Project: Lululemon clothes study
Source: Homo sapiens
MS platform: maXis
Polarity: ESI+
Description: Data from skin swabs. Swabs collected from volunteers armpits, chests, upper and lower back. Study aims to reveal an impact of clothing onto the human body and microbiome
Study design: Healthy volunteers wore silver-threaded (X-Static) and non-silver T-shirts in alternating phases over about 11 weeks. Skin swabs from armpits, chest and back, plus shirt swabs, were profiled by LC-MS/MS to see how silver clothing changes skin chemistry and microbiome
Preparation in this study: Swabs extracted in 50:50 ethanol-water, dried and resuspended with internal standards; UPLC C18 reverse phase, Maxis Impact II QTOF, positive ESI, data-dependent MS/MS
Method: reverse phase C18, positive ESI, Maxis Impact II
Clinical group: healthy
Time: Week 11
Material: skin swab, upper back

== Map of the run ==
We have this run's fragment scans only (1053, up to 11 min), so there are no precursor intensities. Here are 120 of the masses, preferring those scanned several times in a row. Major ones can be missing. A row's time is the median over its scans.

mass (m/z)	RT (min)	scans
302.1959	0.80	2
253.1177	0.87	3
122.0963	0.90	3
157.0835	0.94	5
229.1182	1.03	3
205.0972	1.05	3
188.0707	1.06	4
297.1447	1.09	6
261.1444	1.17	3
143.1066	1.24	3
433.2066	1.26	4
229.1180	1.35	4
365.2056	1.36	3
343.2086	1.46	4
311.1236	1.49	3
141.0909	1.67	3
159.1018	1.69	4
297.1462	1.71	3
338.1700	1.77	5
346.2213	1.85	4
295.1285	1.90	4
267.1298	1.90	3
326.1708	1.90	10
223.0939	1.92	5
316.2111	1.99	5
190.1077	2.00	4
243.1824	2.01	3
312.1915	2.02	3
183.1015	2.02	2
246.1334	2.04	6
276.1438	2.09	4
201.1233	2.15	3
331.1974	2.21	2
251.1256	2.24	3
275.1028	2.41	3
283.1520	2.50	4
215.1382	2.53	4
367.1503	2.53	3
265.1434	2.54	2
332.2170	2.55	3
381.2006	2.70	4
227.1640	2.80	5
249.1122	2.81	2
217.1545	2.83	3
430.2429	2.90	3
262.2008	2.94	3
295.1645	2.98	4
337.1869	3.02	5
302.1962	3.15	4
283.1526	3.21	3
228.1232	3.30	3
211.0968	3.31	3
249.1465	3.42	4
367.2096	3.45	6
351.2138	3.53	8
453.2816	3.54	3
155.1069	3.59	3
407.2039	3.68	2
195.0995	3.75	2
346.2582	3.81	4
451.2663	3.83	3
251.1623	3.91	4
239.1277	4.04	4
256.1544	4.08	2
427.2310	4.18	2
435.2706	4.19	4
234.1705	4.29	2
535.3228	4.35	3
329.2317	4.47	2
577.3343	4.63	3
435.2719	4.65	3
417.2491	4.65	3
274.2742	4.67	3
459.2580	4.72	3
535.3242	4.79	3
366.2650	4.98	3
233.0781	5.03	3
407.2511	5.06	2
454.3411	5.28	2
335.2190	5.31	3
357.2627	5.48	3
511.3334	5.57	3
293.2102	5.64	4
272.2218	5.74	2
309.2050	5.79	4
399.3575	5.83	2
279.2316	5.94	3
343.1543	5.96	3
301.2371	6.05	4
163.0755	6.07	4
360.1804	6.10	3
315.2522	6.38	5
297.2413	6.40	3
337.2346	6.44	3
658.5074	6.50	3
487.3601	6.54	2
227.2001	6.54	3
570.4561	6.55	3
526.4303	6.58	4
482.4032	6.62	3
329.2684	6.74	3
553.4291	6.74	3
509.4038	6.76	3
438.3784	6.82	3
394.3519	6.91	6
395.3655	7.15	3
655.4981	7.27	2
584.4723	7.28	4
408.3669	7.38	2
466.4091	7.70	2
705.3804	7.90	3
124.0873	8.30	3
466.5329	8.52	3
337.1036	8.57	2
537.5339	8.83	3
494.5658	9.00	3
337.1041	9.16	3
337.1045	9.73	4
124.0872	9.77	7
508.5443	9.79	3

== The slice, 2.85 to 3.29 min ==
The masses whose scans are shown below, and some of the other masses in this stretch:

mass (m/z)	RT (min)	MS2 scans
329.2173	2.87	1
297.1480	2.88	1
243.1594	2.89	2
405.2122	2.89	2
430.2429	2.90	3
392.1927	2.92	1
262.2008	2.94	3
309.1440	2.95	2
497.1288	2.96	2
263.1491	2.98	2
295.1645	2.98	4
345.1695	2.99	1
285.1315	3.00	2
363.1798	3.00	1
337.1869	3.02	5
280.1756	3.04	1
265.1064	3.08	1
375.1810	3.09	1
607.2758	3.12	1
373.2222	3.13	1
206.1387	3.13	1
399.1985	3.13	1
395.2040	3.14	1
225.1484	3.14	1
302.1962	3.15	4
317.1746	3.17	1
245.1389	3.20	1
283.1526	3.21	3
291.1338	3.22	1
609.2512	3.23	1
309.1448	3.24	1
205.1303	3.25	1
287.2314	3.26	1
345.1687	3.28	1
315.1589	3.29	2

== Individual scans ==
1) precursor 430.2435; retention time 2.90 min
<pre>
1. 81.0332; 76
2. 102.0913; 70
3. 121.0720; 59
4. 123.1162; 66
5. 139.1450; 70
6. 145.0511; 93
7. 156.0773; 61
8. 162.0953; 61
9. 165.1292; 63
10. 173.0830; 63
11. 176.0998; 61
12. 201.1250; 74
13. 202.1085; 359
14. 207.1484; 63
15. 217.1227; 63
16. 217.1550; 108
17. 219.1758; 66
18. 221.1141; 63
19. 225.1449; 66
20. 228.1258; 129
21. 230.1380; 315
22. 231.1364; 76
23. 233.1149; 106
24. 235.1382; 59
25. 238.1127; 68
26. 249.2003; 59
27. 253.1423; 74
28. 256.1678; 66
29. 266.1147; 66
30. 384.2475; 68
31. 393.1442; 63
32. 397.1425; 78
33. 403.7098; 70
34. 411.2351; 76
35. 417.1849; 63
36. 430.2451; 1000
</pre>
Tentatively COC(=O)CCC(=O)OCCN1C(C)(C)CC(OC(=O)CCC(=O)OC)CC1(C)C (C21H35NO8, [M+H]+). A better scan would help confirm this.
Structure candidates for C21H35NO8 [M+H]+, most likely first: COC(=O)CCC(=O)OCCN1C(C)(C)CC(OC(=O)CCC(=O)OC)CC1(C)C, p=56%; something else, p=44%
Fragment ions: 430.2451: precursor; 253.1423: C14H21O4+; 233.1149: C14H17O3+; 231.1364: C15H19O2+; 230.1380: C11H20NO4+; 228.1258: C11H18NO4+; 219.1758: C15H23O+; 217.1227: C14H17O2+; 202.1085: C9H16NO4+; 165.1292: C11H17O+; 145.0511: C6H9O4+; 123.1162: C9H15+; 102.0913: C5H12NO+; 81.0332: C5H5O+

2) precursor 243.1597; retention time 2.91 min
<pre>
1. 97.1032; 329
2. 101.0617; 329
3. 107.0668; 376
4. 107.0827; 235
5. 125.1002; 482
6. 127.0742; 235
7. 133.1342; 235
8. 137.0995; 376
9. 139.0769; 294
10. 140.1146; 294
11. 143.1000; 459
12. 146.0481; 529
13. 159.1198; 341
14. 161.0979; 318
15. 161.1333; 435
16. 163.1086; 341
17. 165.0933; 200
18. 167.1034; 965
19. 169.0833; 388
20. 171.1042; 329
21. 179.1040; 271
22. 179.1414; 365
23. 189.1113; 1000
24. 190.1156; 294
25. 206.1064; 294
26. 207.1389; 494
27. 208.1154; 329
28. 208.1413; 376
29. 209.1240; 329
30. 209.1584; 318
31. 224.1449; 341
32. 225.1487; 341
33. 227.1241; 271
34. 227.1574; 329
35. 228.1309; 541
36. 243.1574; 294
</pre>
Best ion formula, uncertain: C13H23O4+. A better scan would help confirm this. Some main peaks are unassigned, so the spectrum may be mixed.

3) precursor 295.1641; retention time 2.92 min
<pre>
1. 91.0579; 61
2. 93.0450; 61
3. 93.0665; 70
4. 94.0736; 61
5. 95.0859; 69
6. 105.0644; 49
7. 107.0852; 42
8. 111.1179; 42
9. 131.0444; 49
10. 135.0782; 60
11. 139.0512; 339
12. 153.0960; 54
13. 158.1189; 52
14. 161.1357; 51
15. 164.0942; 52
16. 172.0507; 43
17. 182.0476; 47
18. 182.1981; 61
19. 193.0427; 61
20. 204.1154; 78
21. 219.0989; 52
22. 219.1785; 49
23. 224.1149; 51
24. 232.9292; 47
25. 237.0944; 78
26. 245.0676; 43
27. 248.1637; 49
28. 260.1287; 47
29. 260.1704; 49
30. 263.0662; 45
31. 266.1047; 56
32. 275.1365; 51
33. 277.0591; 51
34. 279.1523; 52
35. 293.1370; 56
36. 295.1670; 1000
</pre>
The ion is C15H23N2O4+. A better scan would help confirm this.

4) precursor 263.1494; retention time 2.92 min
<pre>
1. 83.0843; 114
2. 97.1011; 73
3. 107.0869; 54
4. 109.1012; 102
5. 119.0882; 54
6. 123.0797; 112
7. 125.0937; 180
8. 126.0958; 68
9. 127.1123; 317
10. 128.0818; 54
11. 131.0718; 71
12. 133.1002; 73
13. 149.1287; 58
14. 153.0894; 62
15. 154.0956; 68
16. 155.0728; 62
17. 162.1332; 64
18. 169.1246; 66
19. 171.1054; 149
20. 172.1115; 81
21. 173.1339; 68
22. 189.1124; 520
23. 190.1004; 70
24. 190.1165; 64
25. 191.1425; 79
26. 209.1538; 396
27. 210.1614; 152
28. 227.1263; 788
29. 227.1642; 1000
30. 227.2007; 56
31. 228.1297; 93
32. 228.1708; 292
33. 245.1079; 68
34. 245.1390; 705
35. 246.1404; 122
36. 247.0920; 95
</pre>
The ion is C12H23O6+.
Fragment ions: 245.1390: C12H21O5+; 227.1263: C12H19O4+; 189.1124: C9H17O4+; 153.0894: C9H13O2+; 133.1002: C10H13+; 131.0718: C6H11O3+; 127.1123: C8H15O+; 123.0797: C8H11O+; 109.1012: C8H13+; 107.0869: C8H11+; 97.1011: C7H13+; 83.0843: C6H11+

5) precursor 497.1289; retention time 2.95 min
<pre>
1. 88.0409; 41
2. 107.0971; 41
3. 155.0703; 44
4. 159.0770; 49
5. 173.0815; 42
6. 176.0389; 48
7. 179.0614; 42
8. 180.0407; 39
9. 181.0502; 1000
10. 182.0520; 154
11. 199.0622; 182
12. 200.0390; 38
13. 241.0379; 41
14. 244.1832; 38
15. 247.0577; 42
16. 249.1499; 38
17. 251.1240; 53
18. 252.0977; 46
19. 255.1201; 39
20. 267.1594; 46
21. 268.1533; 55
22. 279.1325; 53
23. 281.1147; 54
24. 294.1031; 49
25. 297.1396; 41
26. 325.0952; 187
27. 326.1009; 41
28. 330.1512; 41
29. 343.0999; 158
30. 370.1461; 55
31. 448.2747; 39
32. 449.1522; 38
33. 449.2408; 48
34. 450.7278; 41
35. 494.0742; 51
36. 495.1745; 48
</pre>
C22H25O13+; most likely C22H24O13 as [M+H]+. No structure assigned.
Structure candidates for C22H24O13 [M+H]+, most likely first: COc1cc(C(=O)OCC2OC(Oc3ccc(O)c(C(=O)O)c3)C(O)C(O)C2O)cc(OC)c1O, p=7%; COc1cc(C(=O)OCC2OC(Oc3cc(C(=O)O)ccc3O)C(O)C(O)C2O)cc(OC)c1O, p=4%; something else, p=89%
Fragment ions: 343.0999: C15H19O9+; 325.0952: C15H17O8+; 281.1147: C18H17O3+; 247.0577: C13H11O5+; 199.0622: C9H11O5+; 181.0502: C9H9O4+; 173.0815: C8H13O4+; 155.0703: C8H11O3+

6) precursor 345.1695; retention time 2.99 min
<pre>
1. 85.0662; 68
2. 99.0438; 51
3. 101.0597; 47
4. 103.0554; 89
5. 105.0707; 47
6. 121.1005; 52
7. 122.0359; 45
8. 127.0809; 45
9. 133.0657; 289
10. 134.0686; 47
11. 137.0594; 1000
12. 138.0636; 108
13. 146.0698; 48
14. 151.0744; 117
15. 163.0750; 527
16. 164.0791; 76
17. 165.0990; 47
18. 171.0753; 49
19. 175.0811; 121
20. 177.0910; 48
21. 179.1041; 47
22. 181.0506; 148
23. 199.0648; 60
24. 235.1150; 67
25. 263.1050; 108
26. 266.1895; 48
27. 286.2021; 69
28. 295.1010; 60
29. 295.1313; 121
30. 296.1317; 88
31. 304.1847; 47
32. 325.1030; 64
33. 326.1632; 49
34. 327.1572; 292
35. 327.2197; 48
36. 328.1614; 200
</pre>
Tentatively Secoisolariciresinol, COc1cc(CC(CO)C(CO)Cc2ccc(O)c(OC)c2)ccc1O (C20H26O6, [M+H-H2O]+). Likely class: Dibenzylbutane lignans.
Structure candidates, most likely first: Secoisolariciresinol, COc1cc(CC(CO)C(CO)Cc2ccc(O)c(OC)c2)ccc1O as [M+H-H2O]+, p=56%; 3,4-Divanillyltetrahydrofuran, COc1cc(CC2COCC2Cc2ccc(O)c(OC)c2)ccc1O as [M+H]+, p=20%; something else, p=24%
Fragment ions: 327.1572: C20H23O4+; 295.1313: C19H19O3+; 263.1050: C18H15O2+; 181.0506: C9H9O4+; 177.0910: C11H13O2+; 163.0750: C10H11O2+; 151.0744: C9H11O2+; 137.0594: C8H9O2+; 133.0657: C9H9O+; 121.1005: C9H13+; 105.0707: C8H9+; 103.0554: C8H7+; 101.0597: C5H9O2+; 99.0438: C5H7O2+; 85.0662: C5H9O+

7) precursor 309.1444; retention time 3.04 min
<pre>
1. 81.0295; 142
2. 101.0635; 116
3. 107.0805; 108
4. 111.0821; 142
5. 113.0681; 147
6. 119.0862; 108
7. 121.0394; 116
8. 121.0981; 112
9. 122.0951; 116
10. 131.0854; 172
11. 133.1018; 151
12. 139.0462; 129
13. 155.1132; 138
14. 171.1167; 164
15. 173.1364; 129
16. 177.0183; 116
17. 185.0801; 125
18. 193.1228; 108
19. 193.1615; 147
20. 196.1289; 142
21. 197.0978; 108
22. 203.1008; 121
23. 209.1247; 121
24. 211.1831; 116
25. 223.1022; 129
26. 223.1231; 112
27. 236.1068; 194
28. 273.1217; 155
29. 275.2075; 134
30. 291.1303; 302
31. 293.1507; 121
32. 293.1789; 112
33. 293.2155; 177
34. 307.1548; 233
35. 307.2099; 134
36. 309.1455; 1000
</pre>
Best ion formula, uncertain: C15H21N2O5+. A better scan would help confirm this.

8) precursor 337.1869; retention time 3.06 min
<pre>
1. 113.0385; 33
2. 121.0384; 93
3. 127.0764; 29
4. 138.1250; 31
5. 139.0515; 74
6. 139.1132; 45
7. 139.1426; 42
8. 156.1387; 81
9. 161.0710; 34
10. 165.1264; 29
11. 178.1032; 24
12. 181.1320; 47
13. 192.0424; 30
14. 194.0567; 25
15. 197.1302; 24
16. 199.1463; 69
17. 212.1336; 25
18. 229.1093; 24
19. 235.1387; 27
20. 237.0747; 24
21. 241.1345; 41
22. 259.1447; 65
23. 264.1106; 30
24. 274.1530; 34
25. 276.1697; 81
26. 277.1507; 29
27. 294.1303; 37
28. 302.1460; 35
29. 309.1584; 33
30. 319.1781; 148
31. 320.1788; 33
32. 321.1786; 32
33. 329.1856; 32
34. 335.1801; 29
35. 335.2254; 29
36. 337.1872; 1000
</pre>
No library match. Ranked ion formulas (unconfirmed): C16H25N4O4+, score 0.38. Mass differences fit H2O to 319.1781, C2H4 to 309.1584.

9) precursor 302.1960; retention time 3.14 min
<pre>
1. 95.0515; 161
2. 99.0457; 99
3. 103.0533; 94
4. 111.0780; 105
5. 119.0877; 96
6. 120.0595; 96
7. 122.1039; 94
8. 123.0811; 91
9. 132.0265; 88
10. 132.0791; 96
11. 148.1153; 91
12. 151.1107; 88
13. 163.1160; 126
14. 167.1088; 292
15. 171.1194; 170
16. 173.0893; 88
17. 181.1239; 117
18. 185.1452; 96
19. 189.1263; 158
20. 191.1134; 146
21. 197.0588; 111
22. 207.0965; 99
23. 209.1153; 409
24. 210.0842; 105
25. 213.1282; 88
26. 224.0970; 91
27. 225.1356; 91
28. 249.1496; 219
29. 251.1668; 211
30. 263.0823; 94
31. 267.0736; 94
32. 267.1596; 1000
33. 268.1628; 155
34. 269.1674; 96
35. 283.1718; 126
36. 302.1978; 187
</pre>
Best ion formula, uncertain: C15H28NO5+.
Fragment ions: 302.1978: precursor; 267.1596: C15H23O4+; 249.1496: C15H21O3+; 213.1282: C15H17O+; 209.1153: C12H17O3+; 189.1263: C13H17O+; 181.1239: C11H17O2+; 151.1107: C10H15O+; 132.0791: C9H10N+; 123.0811: C8H11O+; 103.0533: C8H7+; 99.0457: C5H7O2+

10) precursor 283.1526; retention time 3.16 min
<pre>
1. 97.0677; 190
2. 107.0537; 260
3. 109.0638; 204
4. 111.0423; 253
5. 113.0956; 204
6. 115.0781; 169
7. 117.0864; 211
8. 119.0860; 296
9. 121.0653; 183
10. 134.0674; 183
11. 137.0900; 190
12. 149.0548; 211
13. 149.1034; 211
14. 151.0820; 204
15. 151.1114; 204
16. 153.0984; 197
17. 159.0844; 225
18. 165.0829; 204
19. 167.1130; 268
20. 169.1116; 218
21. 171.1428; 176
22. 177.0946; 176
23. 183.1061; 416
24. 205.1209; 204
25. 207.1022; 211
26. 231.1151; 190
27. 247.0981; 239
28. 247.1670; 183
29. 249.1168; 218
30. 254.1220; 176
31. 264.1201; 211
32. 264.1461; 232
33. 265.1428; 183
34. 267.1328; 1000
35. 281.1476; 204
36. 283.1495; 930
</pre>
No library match. No formula scored well. Mass differences fit H2O to 265.1428, C5H8O4 to 151.1114.

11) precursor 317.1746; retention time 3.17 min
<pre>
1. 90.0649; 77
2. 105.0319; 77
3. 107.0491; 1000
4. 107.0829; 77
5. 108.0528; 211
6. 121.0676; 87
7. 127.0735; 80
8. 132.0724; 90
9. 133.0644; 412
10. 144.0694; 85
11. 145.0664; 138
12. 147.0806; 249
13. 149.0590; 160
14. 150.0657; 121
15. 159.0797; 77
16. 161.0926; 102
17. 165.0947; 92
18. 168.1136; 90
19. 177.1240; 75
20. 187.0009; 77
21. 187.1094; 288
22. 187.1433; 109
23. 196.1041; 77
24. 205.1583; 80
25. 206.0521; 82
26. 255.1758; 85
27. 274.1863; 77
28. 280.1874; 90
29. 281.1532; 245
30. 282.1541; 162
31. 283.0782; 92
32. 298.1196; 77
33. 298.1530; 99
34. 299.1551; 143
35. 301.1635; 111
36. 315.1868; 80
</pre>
C19H25O4+; most likely C19H24O4 as [M+H]+. No structure assigned.
Fragment ions: 281.1532: C19H21O2+; 255.1758: C18H23O+; 205.1583: C14H21O+; 159.0797: C11H11O+; 149.0590: C9H9O2+; 147.0806: C10H11O+; 145.0664: C10H9O+; 133.0644: C9H9O+; 107.0491: C7H7O+; 105.0319: C7H5O+

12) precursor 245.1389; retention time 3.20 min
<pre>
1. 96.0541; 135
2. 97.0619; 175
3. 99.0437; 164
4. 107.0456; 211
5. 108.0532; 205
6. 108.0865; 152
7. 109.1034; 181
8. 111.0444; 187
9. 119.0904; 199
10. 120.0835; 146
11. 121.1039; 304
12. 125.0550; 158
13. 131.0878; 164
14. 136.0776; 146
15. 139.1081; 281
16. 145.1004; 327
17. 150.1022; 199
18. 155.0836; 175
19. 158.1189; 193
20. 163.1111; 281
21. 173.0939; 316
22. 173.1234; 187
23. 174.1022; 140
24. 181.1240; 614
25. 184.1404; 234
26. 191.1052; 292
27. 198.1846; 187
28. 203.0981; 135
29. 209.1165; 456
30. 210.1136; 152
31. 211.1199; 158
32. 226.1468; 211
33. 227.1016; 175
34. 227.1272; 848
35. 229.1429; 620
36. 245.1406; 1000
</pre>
Best ion formula, uncertain: C12H21O5+.

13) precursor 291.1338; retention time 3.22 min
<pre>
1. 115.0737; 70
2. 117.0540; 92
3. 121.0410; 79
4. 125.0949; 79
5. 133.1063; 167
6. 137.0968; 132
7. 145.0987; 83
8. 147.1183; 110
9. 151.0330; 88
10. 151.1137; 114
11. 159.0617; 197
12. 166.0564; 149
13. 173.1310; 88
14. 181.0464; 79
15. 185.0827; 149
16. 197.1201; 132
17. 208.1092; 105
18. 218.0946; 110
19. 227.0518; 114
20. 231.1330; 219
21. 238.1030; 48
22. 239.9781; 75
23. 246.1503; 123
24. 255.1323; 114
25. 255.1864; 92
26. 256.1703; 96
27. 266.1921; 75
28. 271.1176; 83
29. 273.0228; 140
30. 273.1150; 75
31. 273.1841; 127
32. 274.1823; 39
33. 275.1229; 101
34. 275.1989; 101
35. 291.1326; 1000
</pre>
Best ion formula, uncertain: C15H19N2O4+. Another ion of the same compound would help confirm this.

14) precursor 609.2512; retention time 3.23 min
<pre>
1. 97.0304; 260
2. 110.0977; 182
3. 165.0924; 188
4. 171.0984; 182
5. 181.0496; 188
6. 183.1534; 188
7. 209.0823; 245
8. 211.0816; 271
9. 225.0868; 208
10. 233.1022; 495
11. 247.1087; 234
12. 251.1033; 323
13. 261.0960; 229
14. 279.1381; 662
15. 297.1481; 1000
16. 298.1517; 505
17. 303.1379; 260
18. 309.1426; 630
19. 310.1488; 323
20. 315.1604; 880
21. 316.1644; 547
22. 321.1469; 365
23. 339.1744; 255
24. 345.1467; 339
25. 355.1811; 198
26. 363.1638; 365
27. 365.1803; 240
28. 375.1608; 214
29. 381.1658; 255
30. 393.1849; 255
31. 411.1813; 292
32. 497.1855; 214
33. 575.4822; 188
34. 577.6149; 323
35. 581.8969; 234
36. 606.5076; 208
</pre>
Best ion formula, uncertain: C30H41O13+. A better scan would help confirm this.
Fragment ions: 497.1855: C27H29O9+; 411.1813: C24H27O6+; 381.1658: C23H25O5+; 375.1608: C17H27O9+; 365.1803: C16H29O9+; 363.1638: C16H27O9+; 321.1469: C21H21O3+; 315.1604: C19H23O4+; 303.1379: C21H19O2+; 297.1481: C19H21O3+; 279.1381: C19H19O2+; 261.0960: C11H17O7+; 233.1022: C10H17O6+; 211.0816: C7H15O7+; 209.0823: C11H13O4+; 181.0496: C9H9O4+; 165.0924: C10H13O2+; 97.0304: C5H5O2+

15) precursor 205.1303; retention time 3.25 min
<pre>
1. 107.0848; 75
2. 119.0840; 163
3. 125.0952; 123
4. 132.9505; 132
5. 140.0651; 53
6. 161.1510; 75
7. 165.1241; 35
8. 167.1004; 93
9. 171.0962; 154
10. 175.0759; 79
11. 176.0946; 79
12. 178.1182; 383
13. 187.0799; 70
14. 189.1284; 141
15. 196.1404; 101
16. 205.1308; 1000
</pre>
Best ion formula, uncertain: C10H18N2NaO+. A better scan would help confirm this.

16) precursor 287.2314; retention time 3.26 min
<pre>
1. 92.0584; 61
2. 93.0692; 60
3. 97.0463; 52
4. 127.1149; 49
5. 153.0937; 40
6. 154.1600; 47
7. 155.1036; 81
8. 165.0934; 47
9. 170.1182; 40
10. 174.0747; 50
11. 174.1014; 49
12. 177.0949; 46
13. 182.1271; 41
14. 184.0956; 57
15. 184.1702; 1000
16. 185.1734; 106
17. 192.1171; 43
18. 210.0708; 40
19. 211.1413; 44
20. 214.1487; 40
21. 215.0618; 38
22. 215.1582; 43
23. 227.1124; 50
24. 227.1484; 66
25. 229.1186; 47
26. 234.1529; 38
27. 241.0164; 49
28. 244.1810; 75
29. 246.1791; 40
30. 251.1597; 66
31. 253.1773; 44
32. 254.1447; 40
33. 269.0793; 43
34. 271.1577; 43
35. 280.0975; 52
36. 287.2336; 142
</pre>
[M+H]+ of C15H30N2O3, probably carboxymethyl-dimethyl-[3-(octanoylamino)propyl]azanium, CCCCCCCC(=O)NCCC[N+](C)(C)CC(=O)[O-]. A better scan would help confirm this.
Structure candidates for C15H30N2O3 [M+H]+, most likely first: carboxymethyl-dimethyl-[3-(octanoylamino)propyl]azanium, CCCCCCCC(=O)NCCC[N+](C)(C)CC(=O)[O-], p=72%; something else, p=28%
Fragment ions: 287.2336: precursor; 184.1702: C11H22NO+ from *CCCNC(=O)CCCCCCC; 154.1600: C10H20N+; 93.0692: C7H9+

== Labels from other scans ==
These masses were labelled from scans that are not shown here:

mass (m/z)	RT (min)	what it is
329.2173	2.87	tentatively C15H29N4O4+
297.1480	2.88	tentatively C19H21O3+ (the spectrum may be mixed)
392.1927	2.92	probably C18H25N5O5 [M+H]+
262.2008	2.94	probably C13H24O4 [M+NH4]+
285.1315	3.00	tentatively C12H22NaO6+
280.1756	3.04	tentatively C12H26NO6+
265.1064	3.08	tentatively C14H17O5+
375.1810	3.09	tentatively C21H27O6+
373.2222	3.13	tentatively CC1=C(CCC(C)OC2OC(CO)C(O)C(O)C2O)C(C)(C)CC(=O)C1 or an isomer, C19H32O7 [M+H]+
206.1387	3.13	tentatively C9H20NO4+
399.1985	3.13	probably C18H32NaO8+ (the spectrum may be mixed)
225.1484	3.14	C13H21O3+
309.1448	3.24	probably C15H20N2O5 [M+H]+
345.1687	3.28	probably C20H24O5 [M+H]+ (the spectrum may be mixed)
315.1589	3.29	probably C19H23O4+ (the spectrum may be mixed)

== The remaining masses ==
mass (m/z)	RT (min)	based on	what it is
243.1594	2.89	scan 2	tentatively C13H23O4+ (the spectrum may be mixed)
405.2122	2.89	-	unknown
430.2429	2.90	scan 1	tentatively COC(=O)CCC(=O)OCCN1C(C)(C)CC(OC(=O)CCC(=O)OC)CC1(C)C, C21H35NO8 [M+H]+, usually a lab contaminant
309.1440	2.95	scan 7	tentatively C15H21N2O5+
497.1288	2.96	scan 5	probably C22H24O13 [M+H]+
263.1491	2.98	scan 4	C12H23O6+
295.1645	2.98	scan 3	probably C15H23N2O4+
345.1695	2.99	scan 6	tentatively Secoisolariciresinol, C20H26O6 [M+H-H2O]+
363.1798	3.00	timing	probably [M+H]+ of the molecule that gives 345.1695 (tentatively Secoisolariciresinol)
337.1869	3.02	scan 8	unknown
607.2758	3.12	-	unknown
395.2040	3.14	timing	probably [M+Na]+ of the molecule that gives 373.2222 (C19H32O7)
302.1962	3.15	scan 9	tentatively C15H28NO5+
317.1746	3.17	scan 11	probably C19H24O4 [M+H]+
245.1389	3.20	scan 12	tentatively C12H21O5+
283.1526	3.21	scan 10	unknown
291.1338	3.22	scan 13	tentatively C15H19N2O4+
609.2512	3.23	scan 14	tentatively C30H41O13+
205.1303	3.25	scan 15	tentatively C10H18N2NaO+
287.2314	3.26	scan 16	likely carboxymethyl-dimethyl-[3-(octanoylamino)propyl]azanium, C15H30N2O3 [M+H]+, usually a lab contaminant

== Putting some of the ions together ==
- At 2.99 min, 2 masses probably come from one molecule, tentatively Secoisolariciresinol (C20H26O6): 345.1695 [M+H-H2O]+ and 363.1798 [M+H]+.
- At 3.13 min, 2 masses probably come from one molecule, tentatively CC1=C(CCC(C)OC2OC(CO)C(O)C(O)C2O)C(C)(C)CC(=O)C1 or an isomer (C19H32O7): 373.2222 [M+H]+ and 395.2040 [M+Na]+.